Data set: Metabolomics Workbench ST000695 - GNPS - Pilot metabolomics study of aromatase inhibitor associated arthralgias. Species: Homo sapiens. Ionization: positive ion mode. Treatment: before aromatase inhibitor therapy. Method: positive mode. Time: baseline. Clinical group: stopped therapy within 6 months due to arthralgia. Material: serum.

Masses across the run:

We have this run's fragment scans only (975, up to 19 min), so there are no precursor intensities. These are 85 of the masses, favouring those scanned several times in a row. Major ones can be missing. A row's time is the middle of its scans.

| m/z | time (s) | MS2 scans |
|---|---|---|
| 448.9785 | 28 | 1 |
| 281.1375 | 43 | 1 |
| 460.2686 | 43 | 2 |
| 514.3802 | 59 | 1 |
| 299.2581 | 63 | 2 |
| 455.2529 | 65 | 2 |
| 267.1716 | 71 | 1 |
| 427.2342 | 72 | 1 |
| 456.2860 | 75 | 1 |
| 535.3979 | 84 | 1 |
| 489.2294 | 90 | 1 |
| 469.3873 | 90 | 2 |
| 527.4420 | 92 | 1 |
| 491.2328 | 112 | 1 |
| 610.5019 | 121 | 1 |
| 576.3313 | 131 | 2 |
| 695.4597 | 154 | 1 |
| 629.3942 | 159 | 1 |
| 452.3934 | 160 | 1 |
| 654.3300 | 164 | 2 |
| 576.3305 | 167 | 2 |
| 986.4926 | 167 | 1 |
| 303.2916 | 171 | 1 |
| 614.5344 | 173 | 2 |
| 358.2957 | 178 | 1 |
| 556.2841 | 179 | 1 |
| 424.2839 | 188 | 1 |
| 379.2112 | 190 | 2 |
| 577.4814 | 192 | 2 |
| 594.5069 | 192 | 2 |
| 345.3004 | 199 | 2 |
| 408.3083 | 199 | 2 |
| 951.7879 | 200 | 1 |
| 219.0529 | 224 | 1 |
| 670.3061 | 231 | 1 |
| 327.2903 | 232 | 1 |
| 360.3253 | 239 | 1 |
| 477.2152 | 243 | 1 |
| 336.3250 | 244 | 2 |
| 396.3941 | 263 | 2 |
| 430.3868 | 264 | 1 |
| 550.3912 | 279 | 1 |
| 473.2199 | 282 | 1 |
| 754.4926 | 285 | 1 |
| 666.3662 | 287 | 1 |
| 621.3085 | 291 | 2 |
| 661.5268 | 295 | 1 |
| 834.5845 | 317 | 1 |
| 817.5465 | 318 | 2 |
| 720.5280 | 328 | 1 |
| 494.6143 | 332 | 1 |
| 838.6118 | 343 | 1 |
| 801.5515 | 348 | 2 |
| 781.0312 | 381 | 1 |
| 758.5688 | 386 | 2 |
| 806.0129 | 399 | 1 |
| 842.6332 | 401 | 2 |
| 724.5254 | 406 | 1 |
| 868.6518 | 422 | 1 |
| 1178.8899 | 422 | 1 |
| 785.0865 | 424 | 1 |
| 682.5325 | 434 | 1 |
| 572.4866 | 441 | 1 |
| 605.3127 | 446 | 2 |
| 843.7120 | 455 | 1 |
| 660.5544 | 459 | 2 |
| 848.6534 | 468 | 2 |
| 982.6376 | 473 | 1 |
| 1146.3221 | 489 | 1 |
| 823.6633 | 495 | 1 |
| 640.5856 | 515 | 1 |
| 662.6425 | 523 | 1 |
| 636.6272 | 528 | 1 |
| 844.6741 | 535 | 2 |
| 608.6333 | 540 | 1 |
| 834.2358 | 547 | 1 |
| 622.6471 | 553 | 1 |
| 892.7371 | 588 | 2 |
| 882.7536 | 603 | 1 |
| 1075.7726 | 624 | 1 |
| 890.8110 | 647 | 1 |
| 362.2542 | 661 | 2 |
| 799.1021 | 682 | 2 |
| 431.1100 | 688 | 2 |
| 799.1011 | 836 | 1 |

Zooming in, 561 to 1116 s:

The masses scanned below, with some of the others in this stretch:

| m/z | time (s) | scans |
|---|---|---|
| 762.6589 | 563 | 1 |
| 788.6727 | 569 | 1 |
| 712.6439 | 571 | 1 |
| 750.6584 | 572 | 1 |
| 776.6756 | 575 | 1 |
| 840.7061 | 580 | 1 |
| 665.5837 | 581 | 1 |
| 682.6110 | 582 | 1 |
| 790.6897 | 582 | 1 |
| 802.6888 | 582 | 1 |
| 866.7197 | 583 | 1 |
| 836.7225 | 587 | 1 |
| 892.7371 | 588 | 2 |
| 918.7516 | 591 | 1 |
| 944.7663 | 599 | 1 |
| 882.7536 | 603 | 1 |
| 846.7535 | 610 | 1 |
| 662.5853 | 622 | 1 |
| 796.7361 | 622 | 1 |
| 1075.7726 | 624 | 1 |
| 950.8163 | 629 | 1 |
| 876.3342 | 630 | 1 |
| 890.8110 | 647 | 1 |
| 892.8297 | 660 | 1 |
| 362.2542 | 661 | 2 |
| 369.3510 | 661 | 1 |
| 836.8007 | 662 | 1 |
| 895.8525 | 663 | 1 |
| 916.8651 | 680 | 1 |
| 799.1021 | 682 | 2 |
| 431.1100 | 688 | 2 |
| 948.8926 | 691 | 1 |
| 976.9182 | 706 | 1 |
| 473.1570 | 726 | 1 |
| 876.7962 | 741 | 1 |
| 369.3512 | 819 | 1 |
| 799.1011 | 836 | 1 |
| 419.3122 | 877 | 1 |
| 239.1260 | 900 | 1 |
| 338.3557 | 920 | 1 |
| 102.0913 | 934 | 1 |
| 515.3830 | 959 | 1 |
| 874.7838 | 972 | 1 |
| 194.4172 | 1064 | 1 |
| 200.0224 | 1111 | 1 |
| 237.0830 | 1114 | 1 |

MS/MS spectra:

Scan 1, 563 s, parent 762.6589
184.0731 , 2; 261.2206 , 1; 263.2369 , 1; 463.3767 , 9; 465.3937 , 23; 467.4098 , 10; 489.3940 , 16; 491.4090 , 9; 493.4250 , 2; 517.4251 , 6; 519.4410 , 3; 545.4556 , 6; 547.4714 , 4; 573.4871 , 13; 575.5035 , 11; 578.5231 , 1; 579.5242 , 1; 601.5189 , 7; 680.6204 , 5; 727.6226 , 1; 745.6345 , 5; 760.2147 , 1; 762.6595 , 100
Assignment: The ion is C47H88NO6+. (p = 1.00). Likely class: Glycerolipids.
Fragment ions:
- 261.2206: C18H29O+
- 263.2369: C18H31O+
- 463.3767: C29H51O4+
- 465.3937: C29H53O4+
- 467.4098: C29H55O4+
- 489.3940: C31H53O4+
- 491.4090: C31H55O4+
- 493.4250: C31H57O4+
- 517.4251: C33H57O4+
- 519.4410: C33H59O4+
- 545.4556: C35H61O4+
- 547.4714: C35H63O4+
- 573.4871: C37H65O4+
- 575.5035: C37H67O4+
- 601.5189: C39H69O4+
- 680.6204: C42H82NO5+ (C5H6O lost)
- 727.6226: C47H83O5+ (H2O + NH3 lost)
- 745.6345: C47H85O6+ (NH3 lost)
- 762.6595: C47H88NO6+ precursor

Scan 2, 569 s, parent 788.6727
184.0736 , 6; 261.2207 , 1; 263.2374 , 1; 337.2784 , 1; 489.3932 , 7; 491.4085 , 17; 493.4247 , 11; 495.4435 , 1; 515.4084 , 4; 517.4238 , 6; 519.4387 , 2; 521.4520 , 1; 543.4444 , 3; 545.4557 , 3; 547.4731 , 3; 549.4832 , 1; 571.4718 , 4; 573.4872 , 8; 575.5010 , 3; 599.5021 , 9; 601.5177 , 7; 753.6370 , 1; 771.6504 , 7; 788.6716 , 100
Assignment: [M+NH4]+ of TG 46:4, C49H86O6 (rule-based lipid annotation).
Fragment ions:
- 261.2207: C18H29O+
- 489.3932: C31H53O4+
- 491.4085: C31H55O4+
- 493.4247: C31H57O4+
- 515.4084: C33H55O4+
- 517.4238: C33H57O4+
- 519.4387: C33H59O4+
- 543.4444: C35H59O4+
- 545.4557: C35H61O4+
- 547.4731: C35H63O4+
- 571.4718: C37H63O4+
- 573.4872: C37H65O4+
- 575.5010: C37H67O4+
- 599.5021: C39H67O4+
- 601.5177: C39H69O4+
- 753.6370: C49H85O5+ (H2O + NH3 lost)
- 771.6504: C49H87O6+ (NH3 lost)
- 788.6716: C49H90NO6+ precursor

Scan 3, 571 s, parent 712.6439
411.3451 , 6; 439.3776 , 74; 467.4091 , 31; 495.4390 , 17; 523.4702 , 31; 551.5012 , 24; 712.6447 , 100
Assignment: Lipid: TG 40:0 (C43H82O6, [M+NH4]+). Only the total of carbons and double bonds is known.
Fragment ions:
- 411.3451: C25H47O4+
- 439.3776: C27H51O4+
- 467.4091: C29H55O4+
- 495.4390: C31H59O4+
- 523.4702: C33H63O4+
- 551.5012: C35H67O4+
- 712.6447: C43H86NO6+ precursor

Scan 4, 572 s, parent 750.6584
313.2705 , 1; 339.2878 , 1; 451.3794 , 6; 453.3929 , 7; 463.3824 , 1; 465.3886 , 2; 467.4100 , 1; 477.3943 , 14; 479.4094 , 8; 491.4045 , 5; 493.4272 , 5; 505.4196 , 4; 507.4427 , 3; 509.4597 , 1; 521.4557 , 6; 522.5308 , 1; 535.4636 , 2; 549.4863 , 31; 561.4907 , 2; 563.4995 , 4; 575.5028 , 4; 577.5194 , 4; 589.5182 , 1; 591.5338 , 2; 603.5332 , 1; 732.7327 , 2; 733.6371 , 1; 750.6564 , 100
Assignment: triacylglycerol; TG 43:2; C46H84O6; [M+NH4]+.
Fragment ions:
- 451.3794: C28H51O4+
- 453.3929: C28H53O4+
- 477.3943: C30H53O4+
- 479.4094: C30H55O4+
- 493.4272: C31H57O4+
- 507.4427: C32H59O4+
- 521.4557: C33H61O4+
- 549.4863: C35H65O4+
- 561.4907: C36H65O4+
- 575.5028: C37H67O4+
- 577.5194: C37H69O4+
- 589.5182: C38H69O4+
- 591.5338: C38H71O4+
- 750.6564: C46H88NO6+ precursor

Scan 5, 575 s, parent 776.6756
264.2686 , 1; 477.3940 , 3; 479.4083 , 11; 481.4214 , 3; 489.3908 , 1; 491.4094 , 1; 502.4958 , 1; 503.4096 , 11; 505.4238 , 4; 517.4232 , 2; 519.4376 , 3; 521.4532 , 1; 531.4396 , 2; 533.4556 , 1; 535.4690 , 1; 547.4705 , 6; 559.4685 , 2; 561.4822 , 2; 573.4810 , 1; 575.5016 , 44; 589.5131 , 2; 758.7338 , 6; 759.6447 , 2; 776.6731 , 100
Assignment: [M+NH4]+ of TG 45:3, C48H86O6 (rule-based lipid annotation).
Fragment ions:
- 477.3940: C30H53O4+
- 479.4083: C30H55O4+
- 503.4096: C32H55O4+
- 505.4238: C32H57O4+
- 517.4232: C33H57O4+
- 519.4376: C33H59O4+
- 531.4396: C34H59O4+
- 547.4705: C35H63O4+
- 575.5016: C37H67O4+
- 759.6447: C48H87O6+ (NH3 lost)
- 776.6731: C48H90NO6+ precursor

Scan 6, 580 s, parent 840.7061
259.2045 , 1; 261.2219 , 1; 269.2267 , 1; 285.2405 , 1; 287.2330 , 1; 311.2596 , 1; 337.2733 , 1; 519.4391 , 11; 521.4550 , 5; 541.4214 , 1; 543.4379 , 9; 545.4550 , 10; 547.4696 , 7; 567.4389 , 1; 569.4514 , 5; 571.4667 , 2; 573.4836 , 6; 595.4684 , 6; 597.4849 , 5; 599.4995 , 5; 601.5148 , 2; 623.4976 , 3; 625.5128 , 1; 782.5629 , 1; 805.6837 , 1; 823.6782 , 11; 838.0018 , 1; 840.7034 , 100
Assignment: Level 3: TG 50:6 | C53H90O6 | [M+NH4]+.
Fragment ions:
- 259.2045: C18H27O+
- 261.2219: C18H29O+
- 269.2267: C20H29+
- 285.2405: C17H33O3+
- 311.2596: C19H35O3+
- 337.2733: C21H37O3+
- 519.4391: C33H59O4+
- 521.4550: C33H61O4+
- 543.4379: C35H59O4+
- 545.4550: C35H61O4+
- 547.4696: C35H63O4+
- 567.4389: C37H59O4+
- 595.4684: C39H63O4+
- 597.4849: C39H65O4+
- 599.4995: C39H67O4+
- 823.6782: C53H91O6+ (NH3 lost)
- 840.7034: C53H94NO6+ precursor

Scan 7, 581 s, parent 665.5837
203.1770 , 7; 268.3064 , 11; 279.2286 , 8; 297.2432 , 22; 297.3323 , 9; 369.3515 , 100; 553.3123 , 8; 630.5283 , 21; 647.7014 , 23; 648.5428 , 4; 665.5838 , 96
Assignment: Likely the lipid CE 18:2;O (C45H76O3, [M+H]+). (p = 0.78).
Fragment ions:
- 297.2432: C18H33O3+
- 369.3515: C27H45+
- 665.5838: C45H77O3+ precursor

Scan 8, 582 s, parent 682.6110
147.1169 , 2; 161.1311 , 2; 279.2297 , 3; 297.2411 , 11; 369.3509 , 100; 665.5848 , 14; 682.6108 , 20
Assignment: Appears at about the same time as scan 7, and together they fit one molecule, C45H76O3, as [M+H]+ there and [M+NH4]+ here. [M+NH4]+ of CE 18:2;O, C45H76O3. (p = 0.99).
Fragment ions:
- 297.2411: C18H33O3+
- 369.3509: C27H45+
- 665.5848: C45H77O3+ (NH3 lost)
- 682.6108: C45H80NO3+ precursor

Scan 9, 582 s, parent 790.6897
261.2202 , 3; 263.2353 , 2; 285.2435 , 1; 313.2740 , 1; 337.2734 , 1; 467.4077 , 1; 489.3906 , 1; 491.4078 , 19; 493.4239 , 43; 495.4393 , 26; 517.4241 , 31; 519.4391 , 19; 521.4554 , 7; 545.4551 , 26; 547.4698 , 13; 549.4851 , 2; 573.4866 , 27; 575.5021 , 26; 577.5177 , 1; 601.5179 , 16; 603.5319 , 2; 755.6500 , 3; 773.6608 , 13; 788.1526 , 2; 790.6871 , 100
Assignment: [M+NH4]+ of TG 46:3, C49H88O6 (rule-based lipid annotation). Sum composition; the individual chains are not resolved.
Fragment ions:
- 261.2202: C18H29O+
- 491.4078: C31H55O4+
- 493.4239: C31H57O4+
- 495.4393: C31H59O4+
- 517.4241: C33H57O4+
- 519.4391: C33H59O4+
- 521.4554: C33H61O4+
- 545.4551: C35H61O4+
- 547.4698: C35H63O4+
- 549.4851: C35H65O4+
- 573.4866: C37H65O4+
- 575.5021: C37H67O4+
- 601.5179: C39H69O4+
- 603.5319: C39H71O4+
- 755.6500: C49H87O5+ (H2O + NH3 lost)
- 773.6608: C49H89O6+ (NH3 lost)
- 790.6871: C49H92NO6+ precursor

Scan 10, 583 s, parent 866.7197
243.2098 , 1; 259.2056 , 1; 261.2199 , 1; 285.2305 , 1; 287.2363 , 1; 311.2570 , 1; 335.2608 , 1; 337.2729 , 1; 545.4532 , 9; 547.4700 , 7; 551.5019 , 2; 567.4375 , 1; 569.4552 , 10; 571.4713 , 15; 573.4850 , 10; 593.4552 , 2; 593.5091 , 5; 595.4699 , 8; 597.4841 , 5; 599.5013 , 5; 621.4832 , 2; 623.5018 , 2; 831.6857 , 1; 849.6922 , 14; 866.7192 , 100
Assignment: triacylglycerol; TG 52:7; C55H92O6; [M+NH4]+. Only the total of carbons and double bonds is known.
Fragment ions:
- 259.2056: C18H27O+
- 261.2199: C18H29O+
- 287.2363: C20H31O+
- 311.2570: C19H35O3+
- 337.2729: C21H37O3+
- 545.4532: C35H61O4+
- 547.4700: C35H63O4+
- 551.5019: C35H67O4+
- 567.4375: C37H59O4+
- 569.4552: C37H61O4+
- 571.4713: C37H63O4+
- 573.4850: C37H65O4+
- 593.4552: C39H61O4+
- 595.4699: C39H63O4+
- 597.4841: C39H65O4+
- 599.5013: C39H67O4+
- 623.5018: C41H67O4+
- 831.6857: C55H91O5+ (H2O + NH3 lost)
- 849.6922: C55H93O6+ (NH3 lost)
- 866.7192: C55H96NO6+ precursor

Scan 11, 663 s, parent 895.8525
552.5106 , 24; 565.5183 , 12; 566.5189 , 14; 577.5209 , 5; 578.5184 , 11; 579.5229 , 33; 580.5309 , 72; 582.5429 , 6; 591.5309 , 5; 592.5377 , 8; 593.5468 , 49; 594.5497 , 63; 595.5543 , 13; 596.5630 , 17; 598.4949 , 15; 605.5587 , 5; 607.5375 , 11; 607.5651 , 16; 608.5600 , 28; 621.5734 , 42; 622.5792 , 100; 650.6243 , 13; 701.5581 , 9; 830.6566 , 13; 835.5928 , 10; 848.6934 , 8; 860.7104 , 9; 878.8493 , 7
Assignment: Best ion formula, uncertain: C56H112NO6+. The selected precursor is its M+1 isotope peak. (p = 0.74)

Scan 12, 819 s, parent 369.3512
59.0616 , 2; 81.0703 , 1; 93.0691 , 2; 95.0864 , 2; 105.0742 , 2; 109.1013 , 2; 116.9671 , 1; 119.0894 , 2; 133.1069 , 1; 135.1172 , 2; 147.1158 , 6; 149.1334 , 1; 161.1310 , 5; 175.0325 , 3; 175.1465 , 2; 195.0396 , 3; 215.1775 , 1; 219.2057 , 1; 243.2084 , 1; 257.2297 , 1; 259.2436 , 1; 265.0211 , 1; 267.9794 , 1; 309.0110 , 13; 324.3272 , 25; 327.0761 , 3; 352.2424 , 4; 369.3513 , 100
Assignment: Small ions: 135.1172 C10H15+, 109.1013 C8H13+, 95.0864 C7H11+.

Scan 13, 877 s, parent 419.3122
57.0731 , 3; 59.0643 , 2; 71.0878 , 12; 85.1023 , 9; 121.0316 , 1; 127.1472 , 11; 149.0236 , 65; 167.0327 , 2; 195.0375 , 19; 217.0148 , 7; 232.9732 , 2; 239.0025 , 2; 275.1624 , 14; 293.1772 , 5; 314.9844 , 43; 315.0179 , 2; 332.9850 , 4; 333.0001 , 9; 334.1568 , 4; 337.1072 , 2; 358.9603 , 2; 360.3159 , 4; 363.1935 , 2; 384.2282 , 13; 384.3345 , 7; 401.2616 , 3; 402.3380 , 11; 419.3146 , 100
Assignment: [M+H]+ of C26H42O4; a weak lead is Diisononyl phthalate, CC(C)CCCCCCOC(=O)c1ccccc1C(=O)OCCCCCCC(C)C or something close to it.

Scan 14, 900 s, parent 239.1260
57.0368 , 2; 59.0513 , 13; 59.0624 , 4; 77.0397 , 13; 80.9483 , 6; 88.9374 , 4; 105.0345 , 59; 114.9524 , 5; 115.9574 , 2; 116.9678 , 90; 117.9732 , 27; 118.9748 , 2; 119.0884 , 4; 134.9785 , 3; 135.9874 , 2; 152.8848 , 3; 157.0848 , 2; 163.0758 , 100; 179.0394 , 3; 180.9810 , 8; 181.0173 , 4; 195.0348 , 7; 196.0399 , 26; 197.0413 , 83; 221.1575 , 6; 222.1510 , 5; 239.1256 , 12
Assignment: C13H19O4+; most likely C13H18O4 as [M+H]+. No structure assigned.

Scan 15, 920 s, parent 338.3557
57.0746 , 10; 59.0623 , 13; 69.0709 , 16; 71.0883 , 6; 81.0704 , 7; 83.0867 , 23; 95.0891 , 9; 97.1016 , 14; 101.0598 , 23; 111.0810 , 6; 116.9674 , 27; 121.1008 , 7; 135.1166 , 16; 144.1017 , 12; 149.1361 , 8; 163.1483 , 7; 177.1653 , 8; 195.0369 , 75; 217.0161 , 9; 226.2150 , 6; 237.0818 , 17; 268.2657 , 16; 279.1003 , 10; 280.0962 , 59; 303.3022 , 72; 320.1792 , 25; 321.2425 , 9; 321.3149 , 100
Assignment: Small ions: 135.1166 C10H15+, 121.1008 C9H13+, 111.0810 C7H11O+, 97.1016 C7H13+, 81.0704 C6H9+, 69.0709 C5H9+.

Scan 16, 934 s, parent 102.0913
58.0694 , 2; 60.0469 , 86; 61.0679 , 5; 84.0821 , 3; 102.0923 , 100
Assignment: Best ion formula, uncertain: C5H12NO+.

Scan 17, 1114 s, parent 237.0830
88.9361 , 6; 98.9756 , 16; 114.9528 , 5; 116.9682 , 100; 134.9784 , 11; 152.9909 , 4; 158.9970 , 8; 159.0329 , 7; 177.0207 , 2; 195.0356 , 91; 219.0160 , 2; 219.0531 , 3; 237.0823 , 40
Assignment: Reads as inorganic or metal-containing ion. (p = 0.93)

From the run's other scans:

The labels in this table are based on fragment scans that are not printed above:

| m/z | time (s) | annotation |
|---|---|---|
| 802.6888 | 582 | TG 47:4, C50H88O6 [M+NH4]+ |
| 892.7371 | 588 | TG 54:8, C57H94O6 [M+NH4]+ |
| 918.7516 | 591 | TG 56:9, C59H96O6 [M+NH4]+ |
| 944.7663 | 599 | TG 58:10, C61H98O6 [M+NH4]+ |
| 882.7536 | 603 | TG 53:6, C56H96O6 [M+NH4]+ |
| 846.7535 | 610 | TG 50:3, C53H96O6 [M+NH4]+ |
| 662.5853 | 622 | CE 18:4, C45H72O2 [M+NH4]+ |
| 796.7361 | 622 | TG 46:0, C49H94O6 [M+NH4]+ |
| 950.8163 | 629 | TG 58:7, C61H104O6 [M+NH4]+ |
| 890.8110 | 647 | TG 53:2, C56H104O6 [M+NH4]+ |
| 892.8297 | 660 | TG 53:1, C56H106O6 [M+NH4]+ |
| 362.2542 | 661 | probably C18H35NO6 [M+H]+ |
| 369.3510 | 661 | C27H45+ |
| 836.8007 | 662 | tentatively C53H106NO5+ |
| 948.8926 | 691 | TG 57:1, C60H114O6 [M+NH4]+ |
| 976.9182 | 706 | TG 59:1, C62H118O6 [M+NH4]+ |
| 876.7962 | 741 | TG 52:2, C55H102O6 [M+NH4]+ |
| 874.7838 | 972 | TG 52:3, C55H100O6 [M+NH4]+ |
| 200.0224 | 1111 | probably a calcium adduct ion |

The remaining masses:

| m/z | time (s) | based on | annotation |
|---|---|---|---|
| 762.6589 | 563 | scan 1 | C47H88NO6+ |
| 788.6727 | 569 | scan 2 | TG 46:4, C49H86O6 [M+NH4]+ |
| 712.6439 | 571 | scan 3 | TG 40:0, C43H82O6 [M+NH4]+ |
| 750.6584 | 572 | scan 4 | TG 43:2, C46H84O6 [M+NH4]+ |
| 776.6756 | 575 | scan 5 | TG 45:3, C48H86O6 [M+NH4]+ |
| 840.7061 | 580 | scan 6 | TG 50:6, C53H90O6 [M+NH4]+ |
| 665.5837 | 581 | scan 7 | likely CE 18:2;O, C45H76O3 [M+H]+ |
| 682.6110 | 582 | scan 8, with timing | probably [M+NH4]+ of the molecule that gives 665.5837 (likely CE 18:2;O) |
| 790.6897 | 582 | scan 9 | TG 46:3, C49H88O6 [M+NH4]+ |
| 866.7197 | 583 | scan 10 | TG 52:7, C55H92O6 [M+NH4]+ |
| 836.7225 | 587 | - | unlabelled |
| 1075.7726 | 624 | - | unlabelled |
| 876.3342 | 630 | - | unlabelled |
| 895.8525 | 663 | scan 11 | perhaps an isotope peak of C56H112NO6+ |
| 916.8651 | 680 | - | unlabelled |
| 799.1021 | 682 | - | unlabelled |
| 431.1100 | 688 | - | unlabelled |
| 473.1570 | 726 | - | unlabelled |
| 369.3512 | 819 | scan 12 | unlabelled |
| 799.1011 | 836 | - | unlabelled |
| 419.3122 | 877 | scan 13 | tentatively Diisononyl phthalate or an isomer, C26H42O4 [M+H]+, usually a lab contaminant |
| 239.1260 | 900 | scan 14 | probably C13H18O4 [M+H]+ |
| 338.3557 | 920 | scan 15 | unlabelled |
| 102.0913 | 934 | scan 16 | tentatively C5H12NO+ |
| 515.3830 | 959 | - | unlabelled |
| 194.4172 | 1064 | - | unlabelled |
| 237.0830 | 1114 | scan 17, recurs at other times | probably an inorganic or metal-containing ion (perhaps background, or a peak's tail) |

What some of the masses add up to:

- At 581 s, 2 masses probably come from one molecule, likely CE 18:2;O (C45H76O3): 665.5837 [M+H]+ and 682.6110 [M+NH4]+.